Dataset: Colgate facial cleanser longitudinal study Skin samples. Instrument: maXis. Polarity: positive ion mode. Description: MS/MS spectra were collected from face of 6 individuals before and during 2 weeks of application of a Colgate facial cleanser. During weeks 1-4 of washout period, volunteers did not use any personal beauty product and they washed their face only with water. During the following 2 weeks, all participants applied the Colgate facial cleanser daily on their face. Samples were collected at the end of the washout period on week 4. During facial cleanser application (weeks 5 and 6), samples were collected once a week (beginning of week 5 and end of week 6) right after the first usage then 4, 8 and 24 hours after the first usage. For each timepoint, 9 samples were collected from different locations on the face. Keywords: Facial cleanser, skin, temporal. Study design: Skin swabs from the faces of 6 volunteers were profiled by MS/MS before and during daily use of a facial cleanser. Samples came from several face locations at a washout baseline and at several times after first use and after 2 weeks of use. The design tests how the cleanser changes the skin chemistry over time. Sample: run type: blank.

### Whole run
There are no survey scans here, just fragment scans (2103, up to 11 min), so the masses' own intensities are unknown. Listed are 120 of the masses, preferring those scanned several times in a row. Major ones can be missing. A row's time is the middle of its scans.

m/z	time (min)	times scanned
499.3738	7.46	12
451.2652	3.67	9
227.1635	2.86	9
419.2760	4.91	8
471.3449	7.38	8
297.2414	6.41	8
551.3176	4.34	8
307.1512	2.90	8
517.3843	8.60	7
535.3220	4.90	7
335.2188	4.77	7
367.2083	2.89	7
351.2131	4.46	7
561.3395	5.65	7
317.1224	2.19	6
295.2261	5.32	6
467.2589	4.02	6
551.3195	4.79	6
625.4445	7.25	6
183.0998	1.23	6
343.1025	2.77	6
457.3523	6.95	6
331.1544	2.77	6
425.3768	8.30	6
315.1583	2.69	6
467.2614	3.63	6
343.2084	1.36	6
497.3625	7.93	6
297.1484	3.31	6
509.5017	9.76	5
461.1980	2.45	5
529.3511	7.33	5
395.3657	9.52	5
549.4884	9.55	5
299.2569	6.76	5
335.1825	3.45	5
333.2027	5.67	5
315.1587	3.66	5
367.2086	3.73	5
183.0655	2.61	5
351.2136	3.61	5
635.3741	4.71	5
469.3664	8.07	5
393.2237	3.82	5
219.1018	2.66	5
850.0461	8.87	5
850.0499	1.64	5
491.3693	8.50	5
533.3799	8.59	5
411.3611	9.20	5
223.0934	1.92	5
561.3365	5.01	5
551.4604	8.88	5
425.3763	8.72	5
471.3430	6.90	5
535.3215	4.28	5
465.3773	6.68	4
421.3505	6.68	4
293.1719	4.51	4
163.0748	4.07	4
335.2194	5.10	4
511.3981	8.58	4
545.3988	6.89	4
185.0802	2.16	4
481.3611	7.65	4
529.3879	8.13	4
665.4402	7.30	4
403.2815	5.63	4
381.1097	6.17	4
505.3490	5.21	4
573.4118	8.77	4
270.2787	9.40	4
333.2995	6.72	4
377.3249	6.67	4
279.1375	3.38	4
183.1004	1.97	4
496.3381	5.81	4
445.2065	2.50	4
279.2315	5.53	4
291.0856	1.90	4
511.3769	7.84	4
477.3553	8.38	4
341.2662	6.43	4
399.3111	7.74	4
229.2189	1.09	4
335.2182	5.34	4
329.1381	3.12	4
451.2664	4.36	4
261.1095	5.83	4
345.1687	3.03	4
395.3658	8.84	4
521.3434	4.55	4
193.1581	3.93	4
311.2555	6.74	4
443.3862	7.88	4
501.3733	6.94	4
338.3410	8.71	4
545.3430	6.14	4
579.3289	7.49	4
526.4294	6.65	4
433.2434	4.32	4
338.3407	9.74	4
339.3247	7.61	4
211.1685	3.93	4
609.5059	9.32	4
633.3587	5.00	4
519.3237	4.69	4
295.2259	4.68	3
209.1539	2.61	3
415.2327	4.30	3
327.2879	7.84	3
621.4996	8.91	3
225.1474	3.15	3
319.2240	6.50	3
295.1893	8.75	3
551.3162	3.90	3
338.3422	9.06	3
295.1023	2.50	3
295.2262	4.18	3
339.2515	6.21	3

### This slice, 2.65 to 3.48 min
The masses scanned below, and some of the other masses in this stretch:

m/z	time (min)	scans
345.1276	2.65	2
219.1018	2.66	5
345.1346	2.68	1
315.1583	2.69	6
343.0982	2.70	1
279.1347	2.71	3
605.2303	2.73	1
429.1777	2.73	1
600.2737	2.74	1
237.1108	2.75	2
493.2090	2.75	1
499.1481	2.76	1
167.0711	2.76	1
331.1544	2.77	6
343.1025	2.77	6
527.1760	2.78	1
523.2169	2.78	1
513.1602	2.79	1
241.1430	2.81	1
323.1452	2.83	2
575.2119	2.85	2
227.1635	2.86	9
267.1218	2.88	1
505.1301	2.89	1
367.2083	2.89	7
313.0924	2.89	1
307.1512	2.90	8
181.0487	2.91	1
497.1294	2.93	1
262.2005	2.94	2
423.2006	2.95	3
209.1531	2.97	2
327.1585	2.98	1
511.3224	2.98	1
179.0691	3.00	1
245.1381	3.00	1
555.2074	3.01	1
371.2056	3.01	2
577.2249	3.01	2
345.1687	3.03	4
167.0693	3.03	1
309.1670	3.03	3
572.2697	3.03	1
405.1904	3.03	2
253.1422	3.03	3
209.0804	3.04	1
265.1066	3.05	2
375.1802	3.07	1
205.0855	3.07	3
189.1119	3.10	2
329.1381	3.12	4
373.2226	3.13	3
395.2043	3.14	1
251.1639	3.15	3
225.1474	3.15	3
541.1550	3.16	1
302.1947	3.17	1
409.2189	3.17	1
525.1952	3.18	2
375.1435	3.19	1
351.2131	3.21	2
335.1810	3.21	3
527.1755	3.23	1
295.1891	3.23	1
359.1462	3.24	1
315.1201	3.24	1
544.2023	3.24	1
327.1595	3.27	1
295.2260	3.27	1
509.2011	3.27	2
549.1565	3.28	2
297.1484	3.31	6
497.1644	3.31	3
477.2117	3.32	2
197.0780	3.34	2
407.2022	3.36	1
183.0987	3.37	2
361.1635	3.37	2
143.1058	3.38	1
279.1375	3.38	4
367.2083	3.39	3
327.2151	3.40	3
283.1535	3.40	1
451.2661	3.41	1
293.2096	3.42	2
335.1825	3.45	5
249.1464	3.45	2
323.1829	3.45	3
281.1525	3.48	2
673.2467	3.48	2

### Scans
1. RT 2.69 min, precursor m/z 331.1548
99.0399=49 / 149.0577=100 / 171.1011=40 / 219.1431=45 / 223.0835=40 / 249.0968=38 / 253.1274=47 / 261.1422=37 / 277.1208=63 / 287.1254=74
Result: Tentative composition C19H23O5+. This scan alone may not settle the call. Much of the strong signal is not assigned to this ion.

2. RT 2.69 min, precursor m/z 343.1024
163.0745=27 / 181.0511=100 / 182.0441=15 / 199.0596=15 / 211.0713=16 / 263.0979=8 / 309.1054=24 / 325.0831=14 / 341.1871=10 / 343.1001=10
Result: Tentative composition C15H19O9+.

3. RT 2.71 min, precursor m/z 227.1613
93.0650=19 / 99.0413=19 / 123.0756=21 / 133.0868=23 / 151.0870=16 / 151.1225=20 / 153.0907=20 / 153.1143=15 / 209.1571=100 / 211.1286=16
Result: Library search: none. Formula: undetermined. By mass alone: 151.1225 C9H15N2+.

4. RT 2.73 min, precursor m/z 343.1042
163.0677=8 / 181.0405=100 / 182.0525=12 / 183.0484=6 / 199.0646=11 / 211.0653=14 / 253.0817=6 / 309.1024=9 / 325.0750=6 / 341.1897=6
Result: Tentative composition C15H19O9+. This scan alone may not settle the call. Much of the strong signal is not assigned to this ion.

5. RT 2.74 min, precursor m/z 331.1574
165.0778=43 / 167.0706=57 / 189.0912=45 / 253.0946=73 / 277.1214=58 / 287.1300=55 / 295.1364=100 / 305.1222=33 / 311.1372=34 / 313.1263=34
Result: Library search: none. Formula: undetermined. Neutral losses: 2 H2O to 295.1364.

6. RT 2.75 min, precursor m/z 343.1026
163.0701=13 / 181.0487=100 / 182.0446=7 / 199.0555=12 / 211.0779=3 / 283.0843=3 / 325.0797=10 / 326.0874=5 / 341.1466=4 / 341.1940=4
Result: C15H19O9+; most likely C15H18O9 as [M+H]+. No structure assigned. This scan alone may not settle the call.
Peak assignments:
181.0487 C9H9O4+

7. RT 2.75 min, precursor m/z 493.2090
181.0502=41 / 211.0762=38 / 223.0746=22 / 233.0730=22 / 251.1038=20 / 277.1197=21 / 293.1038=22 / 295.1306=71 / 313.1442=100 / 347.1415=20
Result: Tentative composition C25H33O10+. This scan alone may not settle the call.
Peak assignments:
313.1442 C19H21O4+
295.1306 C19H19O3+
293.1038 C15H17O6+
223.0746 C15H11O2+
211.0762 C14H11O2+
181.0502 C9H9O4+

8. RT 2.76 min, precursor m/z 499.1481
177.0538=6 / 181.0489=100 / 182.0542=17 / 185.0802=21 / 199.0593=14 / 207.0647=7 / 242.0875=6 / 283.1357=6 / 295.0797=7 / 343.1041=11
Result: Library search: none. Tentative formulas, best first: C20H27N4O9S+, score 0.11.

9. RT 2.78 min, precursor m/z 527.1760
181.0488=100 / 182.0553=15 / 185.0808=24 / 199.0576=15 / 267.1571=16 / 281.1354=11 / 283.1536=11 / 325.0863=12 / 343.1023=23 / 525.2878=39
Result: C24H31O13+; most likely C24H30O13 as [M+H]+. No structure assigned.
Possible structures for C24H30O13 [M+H]+ (probability):
COc1cc(C(=O)OCC2OC(Oc3cc(OC)c(OC)c(OC)c3)C(O)C(O)C2O)cc(OC)c1O (0.20)
COc1cc(OC)c(OC2OC(COC(=O)c3cc(OC)c(O)c(OC)c3)C(O)C(O)C2O)c(OC)c1 (in silico) (0.03)
other (0.77)
Peak assignments:
343.1023 C15H19O9+
283.1536 C15H23O5+
267.1571 C15H23O4+
185.0808 C9H13O4+
181.0488 C9H9O4+

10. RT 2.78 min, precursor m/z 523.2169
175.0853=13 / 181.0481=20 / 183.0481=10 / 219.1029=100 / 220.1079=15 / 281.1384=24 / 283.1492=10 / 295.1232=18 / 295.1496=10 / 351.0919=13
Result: Tentative composition C26H35O11+.
Possible structures for C26H34O11 [M+H]+ (probability):
Isolariciresinol 9'-O-glucoside, COc1cc(C2c3cc(O)c(OC)cc3CC(CO)C2COC2OC(CO)C(O)C(O)C2O)ccc1O (0.08)
Isolariciresinol 9-O-glucoside, COc1cc(C2c3cc(O)c(OC)cc3CC(COC3OC(CO)C(O)C(O)C3O)C2CO)ccc1O (0.04)
other (0.88)
Peak assignments:
351.0919 C13H19O11+
295.1496 C23H19+
283.1492 C22H19+
281.1384 C15H21O5+
219.1029 C13H15O3+
183.0481 C5H11O7+
181.0481 C9H9O4+

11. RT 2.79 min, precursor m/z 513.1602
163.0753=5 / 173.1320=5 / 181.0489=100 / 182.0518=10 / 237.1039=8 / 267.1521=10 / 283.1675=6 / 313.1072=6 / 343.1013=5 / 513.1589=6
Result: C23H29O13+; most likely C23H28O13 as [M+H]+. No structure assigned.
Possible structures for C23H28O13 [M+H]+ (probability):
COc1cc(O)cc(OC)c1OC1OC(COC(=O)c2c(OC)cc(O)cc2OC)C(O)C(O)C1O (0.17)
COc1cc(C(=O)OCC2OC(Oc3cc(O)c(OC)c(OC)c3)C(O)C(O)C2O)cc(OC)c1O (0.10)
COc1cc(C(=O)OCC2OC(Oc3c(OC)cc(O)cc3OC)C(O)C(O)C2O)cc(OC)c1O (0.04)
other (0.69)
Peak assignments:
343.1013 C15H19O9+
313.1072 C18H17O5+
283.1675 C19H23O2+
181.0489 C9H9O4+
173.1320 C13H17+
163.0753 C10H11O2+

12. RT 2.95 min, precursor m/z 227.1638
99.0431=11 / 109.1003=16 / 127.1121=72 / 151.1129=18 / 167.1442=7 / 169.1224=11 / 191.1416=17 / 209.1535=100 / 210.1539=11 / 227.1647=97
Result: The ion is C13H23O3+.
Peak assignments:
227.1647 C13H23O3+ (precursor)
209.1535 C13H21O2+ (H2O lost)
191.1416 C13H19O+ (2 H2O lost)
169.1224 C10H17O2+ (C3H6O lost)
127.1121 C8H15O+
109.1003 C8H13+
99.0431 C5H7O2+

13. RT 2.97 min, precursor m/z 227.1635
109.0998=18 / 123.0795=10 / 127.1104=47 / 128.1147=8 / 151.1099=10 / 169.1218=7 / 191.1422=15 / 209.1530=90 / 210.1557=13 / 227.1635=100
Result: The ion is C13H23O3+.
Peak assignments:
227.1635 C13H23O3+ (precursor)
209.1530 C13H21O2+ (H2O lost)
191.1422 C13H19O+ (2 H2O lost)
169.1218 C10H17O2+ (C3H6O lost)
127.1104 C8H15O+
123.0795 C8H11O+
109.0998 C8H13+

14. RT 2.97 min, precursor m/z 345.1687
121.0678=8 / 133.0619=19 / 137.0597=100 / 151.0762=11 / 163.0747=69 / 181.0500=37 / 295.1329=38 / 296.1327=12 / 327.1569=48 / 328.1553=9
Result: The ion is C20H25O5+. Class: Dibenzylbutane lignans.
Peak assignments:
327.1569 C20H23O4+ (H2O lost)
295.1329 C19H19O3+
181.0500 C9H9O4+
163.0747 C10H11O2+
151.0762 C9H11O2+
137.0597 C8H9O2+

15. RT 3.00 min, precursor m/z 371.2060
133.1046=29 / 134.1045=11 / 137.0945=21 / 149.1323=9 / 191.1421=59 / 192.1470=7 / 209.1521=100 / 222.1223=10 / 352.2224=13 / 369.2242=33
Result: The ion is C19H31O7+.
Peak assignments:
209.1521 C13H21O2+
191.1421 C13H19O+
149.1323 C11H17+

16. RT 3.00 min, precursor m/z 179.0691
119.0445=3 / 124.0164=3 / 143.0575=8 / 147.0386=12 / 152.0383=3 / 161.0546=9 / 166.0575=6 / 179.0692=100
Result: Tentative composition C10H11O3+. This scan alone may not settle the call.

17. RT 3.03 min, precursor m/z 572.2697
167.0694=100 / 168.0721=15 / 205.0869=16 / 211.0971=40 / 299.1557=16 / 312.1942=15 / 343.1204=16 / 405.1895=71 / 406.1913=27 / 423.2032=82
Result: Tentative composition C27H42NO12+.
Peak assignments:
405.1895 C22H29O7+
343.1204 C12H23O11+
312.1942 C20H26NO2+
211.0971 C11H15O4+
205.0869 C12H13O3+
167.0694 C9H11O3+

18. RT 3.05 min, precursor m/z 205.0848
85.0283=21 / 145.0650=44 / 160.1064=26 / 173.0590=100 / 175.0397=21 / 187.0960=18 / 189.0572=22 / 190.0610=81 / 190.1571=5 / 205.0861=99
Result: The ion is C12H13O3+.
Peak assignments:
205.0861 C12H13O3+ (precursor)
175.0397 C10H7O3+ (C2H6 lost)
173.0590 C11H9O2+ (CH4O lost)
145.0650 C10H9O+ (C2H4O2 lost)
85.0283 C4H5O2+

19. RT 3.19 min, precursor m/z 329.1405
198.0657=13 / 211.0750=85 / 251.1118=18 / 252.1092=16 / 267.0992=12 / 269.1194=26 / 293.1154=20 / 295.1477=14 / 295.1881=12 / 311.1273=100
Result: C19H21O5+; most likely C19H20O5 as [M+H]+. No structure assigned. This scan alone may not settle the call.
Peak assignments:
311.1273 C19H19O4+ (H2O lost)
293.1154 C19H17O3+ (2 H2O lost)
267.0992 C17H15O3+ (C2H6O2 lost)
211.0750 C14H11O2+

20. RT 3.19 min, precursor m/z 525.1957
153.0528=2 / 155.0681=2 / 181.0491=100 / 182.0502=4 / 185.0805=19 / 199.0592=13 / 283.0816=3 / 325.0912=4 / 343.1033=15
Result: C25H33O12+; most likely C25H32O12 as [M+H]+. No structure assigned.
Possible structures for C25H32O12 [M+H]+ (probability):
COc1cc(C(=O)OCC2OC(Oc3cc(C)c(O)cc3C(C)CO)C(O)C(O)C2O)cc(OC)c1O (in silico) (0.07)
COc1cc(CCCO)ccc1OC1OC(COC(=O)c2cc(OC)c(O)c(OC)c2)C(O)C(O)C1O (in silico) (0.04)
other (0.89)
Peak assignments:
343.1033 C15H19O9+
325.0912 C15H17O8+
199.0592 C9H11O5+
185.0805 C9H13O4+
181.0491 C9H9O4+

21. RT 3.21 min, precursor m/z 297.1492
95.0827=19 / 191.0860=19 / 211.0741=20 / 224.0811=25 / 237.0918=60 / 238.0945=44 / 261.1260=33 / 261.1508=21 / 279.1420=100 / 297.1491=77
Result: Tentative composition C19H21O3+.

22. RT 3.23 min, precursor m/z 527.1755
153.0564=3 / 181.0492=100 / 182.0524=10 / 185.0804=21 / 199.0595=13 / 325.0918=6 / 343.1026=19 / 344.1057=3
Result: [M+H]+ of C24H30O13; a weak lead is COc1cc(C(=O)OCC2OC(Oc3cc(OC)c(OC)c(OC)c3)C(O)C(O)C2O)cc(OC)c1O or something close to it. Class: Tannins.
Possible structures for C24H30O13 [M+H]+ (probability):
COc1cc(C(=O)OCC2OC(Oc3cc(OC)c(OC)c(OC)c3)C(O)C(O)C2O)cc(OC)c1O (0.12)
COc1cc(OC)c(OC2OC(COC(=O)c3cc(OC)c(O)c(OC)c3)C(O)C(O)C2O)c(OC)c1 (in silico) (0.04)
other (0.84)
Peak assignments:
343.1026 C15H19O9+
325.0918 C15H17O8+
199.0595 C9H11O5+
185.0804 C9H13O4+
181.0492 C9H9O4+

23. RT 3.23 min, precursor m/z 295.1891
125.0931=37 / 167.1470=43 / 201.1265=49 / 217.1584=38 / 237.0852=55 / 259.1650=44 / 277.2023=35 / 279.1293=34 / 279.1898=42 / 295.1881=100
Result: Tentative composition C17H27O4+. This scan alone may not settle the call. Much of the strong signal is not assigned to this ion.

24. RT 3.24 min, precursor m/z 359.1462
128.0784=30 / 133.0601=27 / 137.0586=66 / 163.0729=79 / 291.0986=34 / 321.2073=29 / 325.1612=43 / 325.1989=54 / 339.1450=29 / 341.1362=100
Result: Tentative composition C18H24NaO6+.

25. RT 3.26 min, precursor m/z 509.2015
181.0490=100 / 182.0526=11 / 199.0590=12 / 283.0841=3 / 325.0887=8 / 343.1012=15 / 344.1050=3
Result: C25H33O11+; most likely C25H32O11 as [M+H]+. No structure assigned. Class: Tannins.
Peak assignments:
343.1012 C15H19O9+
325.0887 C15H17O8+
199.0590 C9H11O5+
181.0490 C9H9O4+

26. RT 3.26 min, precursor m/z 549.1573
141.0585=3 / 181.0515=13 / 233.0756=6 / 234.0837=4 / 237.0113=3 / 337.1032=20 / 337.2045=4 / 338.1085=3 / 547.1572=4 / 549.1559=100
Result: Comes out with scan 22, and the two masses fit one molecule, C24H30O13, as [M+H]+ there and [M+Na]+ here. The ion is then C24H30NaO13+.

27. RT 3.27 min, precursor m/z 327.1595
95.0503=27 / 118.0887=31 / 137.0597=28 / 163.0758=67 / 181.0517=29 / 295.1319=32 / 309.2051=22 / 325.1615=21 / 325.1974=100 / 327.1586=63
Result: Tentative composition C20H23O4+. Much of the strong signal is not assigned to this ion.

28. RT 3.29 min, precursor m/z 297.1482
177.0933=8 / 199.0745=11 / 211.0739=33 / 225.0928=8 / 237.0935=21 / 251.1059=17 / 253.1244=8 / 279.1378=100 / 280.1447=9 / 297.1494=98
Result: The ion is C19H21O3+.
Peak assignments:
297.1494 C19H21O3+ (precursor)
279.1378 C19H19O2+ (H2O lost)
251.1059 C17H15O2+ (C2H6O lost)
211.0739 C14H11O2+ (C5H10O lost)
199.0745 C13H11O2+ (C6H10O lost)

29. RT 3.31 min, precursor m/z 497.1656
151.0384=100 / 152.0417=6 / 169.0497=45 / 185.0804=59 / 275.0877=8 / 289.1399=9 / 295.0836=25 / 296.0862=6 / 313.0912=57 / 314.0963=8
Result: C23H29O12+; most likely C23H28O12 as [M+H]+. No structure assigned. Class: Tannins.
Possible structures for C23H28O12 [M+H]+ (probability):
COc1cc(C(=O)OCC2OC(Oc3cc(OC)c(OC)c(OC)c3)C(O)C(O)C2O)ccc1O (0.52)
other (0.48)
Peak assignments:
313.0912 C14H17O8+
185.0804 C9H13O4+
169.0497 C8H9O4+
151.0384 C8H7O3+

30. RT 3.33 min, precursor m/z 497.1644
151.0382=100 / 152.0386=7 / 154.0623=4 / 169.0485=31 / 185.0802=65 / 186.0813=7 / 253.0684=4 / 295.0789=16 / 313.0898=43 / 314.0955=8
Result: C23H29O12+; most likely C23H28O12 as [M+H]+. No structure assigned. Class: Tannins.
Possible structures for C23H28O12 [M+H]+ (probability):
COc1cc(C(=O)OCC2OC(Oc3cc(OC)c(OC)c(OC)c3)C(O)C(O)C2O)ccc1O (0.44)
other (0.56)
Peak assignments:
313.0898 C14H17O8+
295.0789 C14H15O7+
185.0802 C9H13O4+
169.0485 C8H9O4+
151.0382 C8H7O3+

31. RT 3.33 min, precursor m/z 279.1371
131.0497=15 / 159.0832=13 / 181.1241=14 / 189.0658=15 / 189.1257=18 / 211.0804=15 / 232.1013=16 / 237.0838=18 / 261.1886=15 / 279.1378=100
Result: Tentative composition C19H19O2+. This scan alone may not settle the call. Much of the strong signal is not assigned to this ion.

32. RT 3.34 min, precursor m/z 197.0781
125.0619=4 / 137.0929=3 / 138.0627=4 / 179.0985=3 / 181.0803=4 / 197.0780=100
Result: Tentative composition C8H14NaO4+. This scan alone may not settle the call.

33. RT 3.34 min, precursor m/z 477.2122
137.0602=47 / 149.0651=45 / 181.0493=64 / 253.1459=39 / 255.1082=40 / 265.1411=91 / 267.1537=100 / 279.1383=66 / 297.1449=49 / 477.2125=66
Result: Tentative composition C25H33O9+. This scan alone may not settle the call.

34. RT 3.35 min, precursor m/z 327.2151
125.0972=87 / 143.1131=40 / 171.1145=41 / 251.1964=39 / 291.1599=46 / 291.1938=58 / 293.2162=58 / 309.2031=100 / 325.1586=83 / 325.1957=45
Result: Tentative composition C18H31O5+. Much of the strong signal is not assigned to this ion.

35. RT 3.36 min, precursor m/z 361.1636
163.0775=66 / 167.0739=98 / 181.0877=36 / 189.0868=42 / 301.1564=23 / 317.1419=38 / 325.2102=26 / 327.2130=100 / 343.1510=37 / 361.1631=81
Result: Tentative composition C20H25O6+. This scan alone may not settle the call. Much of the strong signal is not assigned to this ion.

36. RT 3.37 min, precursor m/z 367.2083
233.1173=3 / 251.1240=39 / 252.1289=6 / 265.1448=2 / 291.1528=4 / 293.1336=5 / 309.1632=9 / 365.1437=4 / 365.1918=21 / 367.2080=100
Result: Tentative composition C18H32NaO6+.
Peak assignments:
367.2080 C18H32NaO6+ (precursor)
293.1336 C14H22NaO5+ (C4H10O lost)
265.1448 C15H21O4+
251.1240 C12H20NaO4+

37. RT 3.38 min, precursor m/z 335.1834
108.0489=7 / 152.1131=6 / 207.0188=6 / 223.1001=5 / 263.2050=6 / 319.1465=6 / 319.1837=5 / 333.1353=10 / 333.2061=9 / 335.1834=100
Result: Tentative composition C19H27O5+. This scan alone may not settle the call.

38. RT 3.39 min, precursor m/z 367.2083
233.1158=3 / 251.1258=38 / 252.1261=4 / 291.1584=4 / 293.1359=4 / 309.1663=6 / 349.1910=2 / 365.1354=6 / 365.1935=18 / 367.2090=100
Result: Tentative composition C18H32NaO6+.
Peak assignments:
367.2090 C18H32NaO6+ (precursor)
309.1663 C15H26NaO5+ (C3H6O lost)
293.1359 C14H22NaO5+ (C4H10O lost)
251.1258 C12H20NaO4+
233.1158 C12H18NaO3+

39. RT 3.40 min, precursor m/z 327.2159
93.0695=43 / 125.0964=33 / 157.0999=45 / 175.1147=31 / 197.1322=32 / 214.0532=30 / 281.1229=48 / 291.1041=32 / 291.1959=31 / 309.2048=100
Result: Tentative composition C18H31O5+. Much of the strong signal is not assigned to this ion.

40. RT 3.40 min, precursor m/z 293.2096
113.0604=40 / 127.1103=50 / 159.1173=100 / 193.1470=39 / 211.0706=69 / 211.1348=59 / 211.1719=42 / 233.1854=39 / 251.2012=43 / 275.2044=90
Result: Tentative composition C18H29O3+.

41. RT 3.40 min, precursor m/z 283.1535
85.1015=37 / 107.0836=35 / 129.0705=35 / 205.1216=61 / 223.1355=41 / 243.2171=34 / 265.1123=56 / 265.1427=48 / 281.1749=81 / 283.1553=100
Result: C15H23O5+; most likely C15H22O5 as [M+H]+. No structure assigned. Much of the strong signal is not assigned to this ion.

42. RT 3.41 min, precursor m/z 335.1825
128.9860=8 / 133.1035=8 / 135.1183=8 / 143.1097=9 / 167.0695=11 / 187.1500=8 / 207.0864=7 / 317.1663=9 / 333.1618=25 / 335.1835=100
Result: Tentative composition C19H27O5+. This scan alone may not settle the call.

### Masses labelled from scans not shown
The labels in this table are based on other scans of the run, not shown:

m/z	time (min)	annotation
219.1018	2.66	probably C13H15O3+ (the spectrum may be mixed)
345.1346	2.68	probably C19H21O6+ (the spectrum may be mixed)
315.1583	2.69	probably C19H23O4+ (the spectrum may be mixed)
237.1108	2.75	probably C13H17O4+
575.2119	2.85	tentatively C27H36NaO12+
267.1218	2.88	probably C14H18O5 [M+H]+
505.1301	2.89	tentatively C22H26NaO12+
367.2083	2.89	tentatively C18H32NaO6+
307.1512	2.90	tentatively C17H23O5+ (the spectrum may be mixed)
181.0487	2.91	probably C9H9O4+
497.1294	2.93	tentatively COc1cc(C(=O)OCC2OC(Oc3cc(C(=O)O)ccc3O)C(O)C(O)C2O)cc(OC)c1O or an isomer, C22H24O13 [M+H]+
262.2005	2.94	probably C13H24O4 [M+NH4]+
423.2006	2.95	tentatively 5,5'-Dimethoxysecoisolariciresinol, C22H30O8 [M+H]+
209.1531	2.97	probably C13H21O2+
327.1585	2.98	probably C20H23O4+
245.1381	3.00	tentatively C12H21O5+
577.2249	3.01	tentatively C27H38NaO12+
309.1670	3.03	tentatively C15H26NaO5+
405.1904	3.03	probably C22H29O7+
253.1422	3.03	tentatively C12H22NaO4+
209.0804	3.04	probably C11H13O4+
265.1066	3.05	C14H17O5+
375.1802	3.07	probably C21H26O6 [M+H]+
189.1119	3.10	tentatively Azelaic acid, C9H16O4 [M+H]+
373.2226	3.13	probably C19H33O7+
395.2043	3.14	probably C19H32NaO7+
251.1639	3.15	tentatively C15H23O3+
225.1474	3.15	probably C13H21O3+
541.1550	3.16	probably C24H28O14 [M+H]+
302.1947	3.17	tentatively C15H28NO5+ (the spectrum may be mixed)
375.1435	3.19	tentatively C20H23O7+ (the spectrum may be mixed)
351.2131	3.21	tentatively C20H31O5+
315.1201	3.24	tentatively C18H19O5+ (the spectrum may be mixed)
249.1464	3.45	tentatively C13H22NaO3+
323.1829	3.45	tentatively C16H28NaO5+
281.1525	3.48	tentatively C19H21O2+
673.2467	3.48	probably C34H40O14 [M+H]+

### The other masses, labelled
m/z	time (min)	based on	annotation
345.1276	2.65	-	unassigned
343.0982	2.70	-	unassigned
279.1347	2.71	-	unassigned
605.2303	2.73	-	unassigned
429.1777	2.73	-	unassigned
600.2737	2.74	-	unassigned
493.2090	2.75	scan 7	tentatively C25H33O10+
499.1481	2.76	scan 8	unassigned
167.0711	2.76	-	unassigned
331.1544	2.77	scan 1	tentatively C19H23O5+ (the spectrum may be mixed)
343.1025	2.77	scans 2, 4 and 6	probably C15H18O9 [M+H]+
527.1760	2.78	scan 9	probably C24H30O13 [M+H]+
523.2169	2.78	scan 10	tentatively C26H35O11+
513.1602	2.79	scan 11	probably C23H28O13 [M+H]+
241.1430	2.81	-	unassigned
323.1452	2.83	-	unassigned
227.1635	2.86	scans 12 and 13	C13H23O3+
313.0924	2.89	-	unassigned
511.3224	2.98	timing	probably [2M+Na]+ of the molecule that gives 262.2005 (C13H24O4)
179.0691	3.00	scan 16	tentatively C10H11O3+
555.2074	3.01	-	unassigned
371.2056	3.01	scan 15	C19H31O7+
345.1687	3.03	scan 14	C20H25O5+
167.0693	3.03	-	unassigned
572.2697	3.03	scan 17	tentatively C27H42NO12+
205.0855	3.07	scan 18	C12H13O3+
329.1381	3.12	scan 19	probably C19H20O5 [M+H]+
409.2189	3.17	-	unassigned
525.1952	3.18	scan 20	probably C25H32O12 [M+H]+
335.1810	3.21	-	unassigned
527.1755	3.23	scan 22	tentatively COc1cc(C(=O)OCC2OC(Oc3cc(OC)c(OC)c(OC)c3)C(O)C(O)C2O)cc(OC)c1O or an isomer, C24H30O13 [M+H]+
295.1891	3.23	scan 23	tentatively C17H27O4+ (the spectrum may be mixed)
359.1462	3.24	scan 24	tentatively C18H24NaO6+
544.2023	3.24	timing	probably [M+NH4]+ of the molecule that gives 527.1755 (C24H30O13)
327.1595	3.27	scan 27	tentatively C20H23O4+ (the spectrum may be mixed)
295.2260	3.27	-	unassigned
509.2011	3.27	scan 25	probably C25H32O11 [M+H]+
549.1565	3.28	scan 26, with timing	probably [M+Na]+ of the molecule that gives 527.1755 (C24H30O13)
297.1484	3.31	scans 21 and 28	tentatively C19H21O3+
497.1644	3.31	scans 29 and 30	probably C23H28O12 [M+H]+
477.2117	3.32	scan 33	tentatively C25H33O9+
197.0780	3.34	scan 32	tentatively C8H14NaO4+
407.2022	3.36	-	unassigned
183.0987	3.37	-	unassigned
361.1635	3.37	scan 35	tentatively C20H25O6+ (the spectrum may be mixed)
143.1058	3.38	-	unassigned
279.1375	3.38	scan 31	tentatively C19H19O2+ (the spectrum may be mixed)
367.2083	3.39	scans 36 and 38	tentatively C18H32NaO6+
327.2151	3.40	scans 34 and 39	tentatively C18H31O5+ (the spectrum may be mixed)
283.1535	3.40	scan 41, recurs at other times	probably C15H22O5 [M+H]+ (the spectrum may be mixed) (perhaps background, or a peak's tail)
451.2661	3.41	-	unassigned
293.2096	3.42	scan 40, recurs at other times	tentatively C18H29O3+ (perhaps background, or a peak's tail)
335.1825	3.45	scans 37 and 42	tentatively C19H27O5+

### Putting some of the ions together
- At 2.94 min, 2 masses probably come from one molecule, C13H24O4: 262.2005 [M+NH4]+ and 511.3224 [2M+Na]+.
- At 3.23 min, 3 masses probably come from one molecule, tentatively COc1cc(C(=O)OCC2OC(Oc3cc(OC)c(OC)c(OC)c3)C(O)C(O)C2O)cc(OC)c1O or an isomer (C24H30O13): 527.1755 [M+H]+, 549.1565 [M+Na]+ and 544.2023 [M+NH4]+.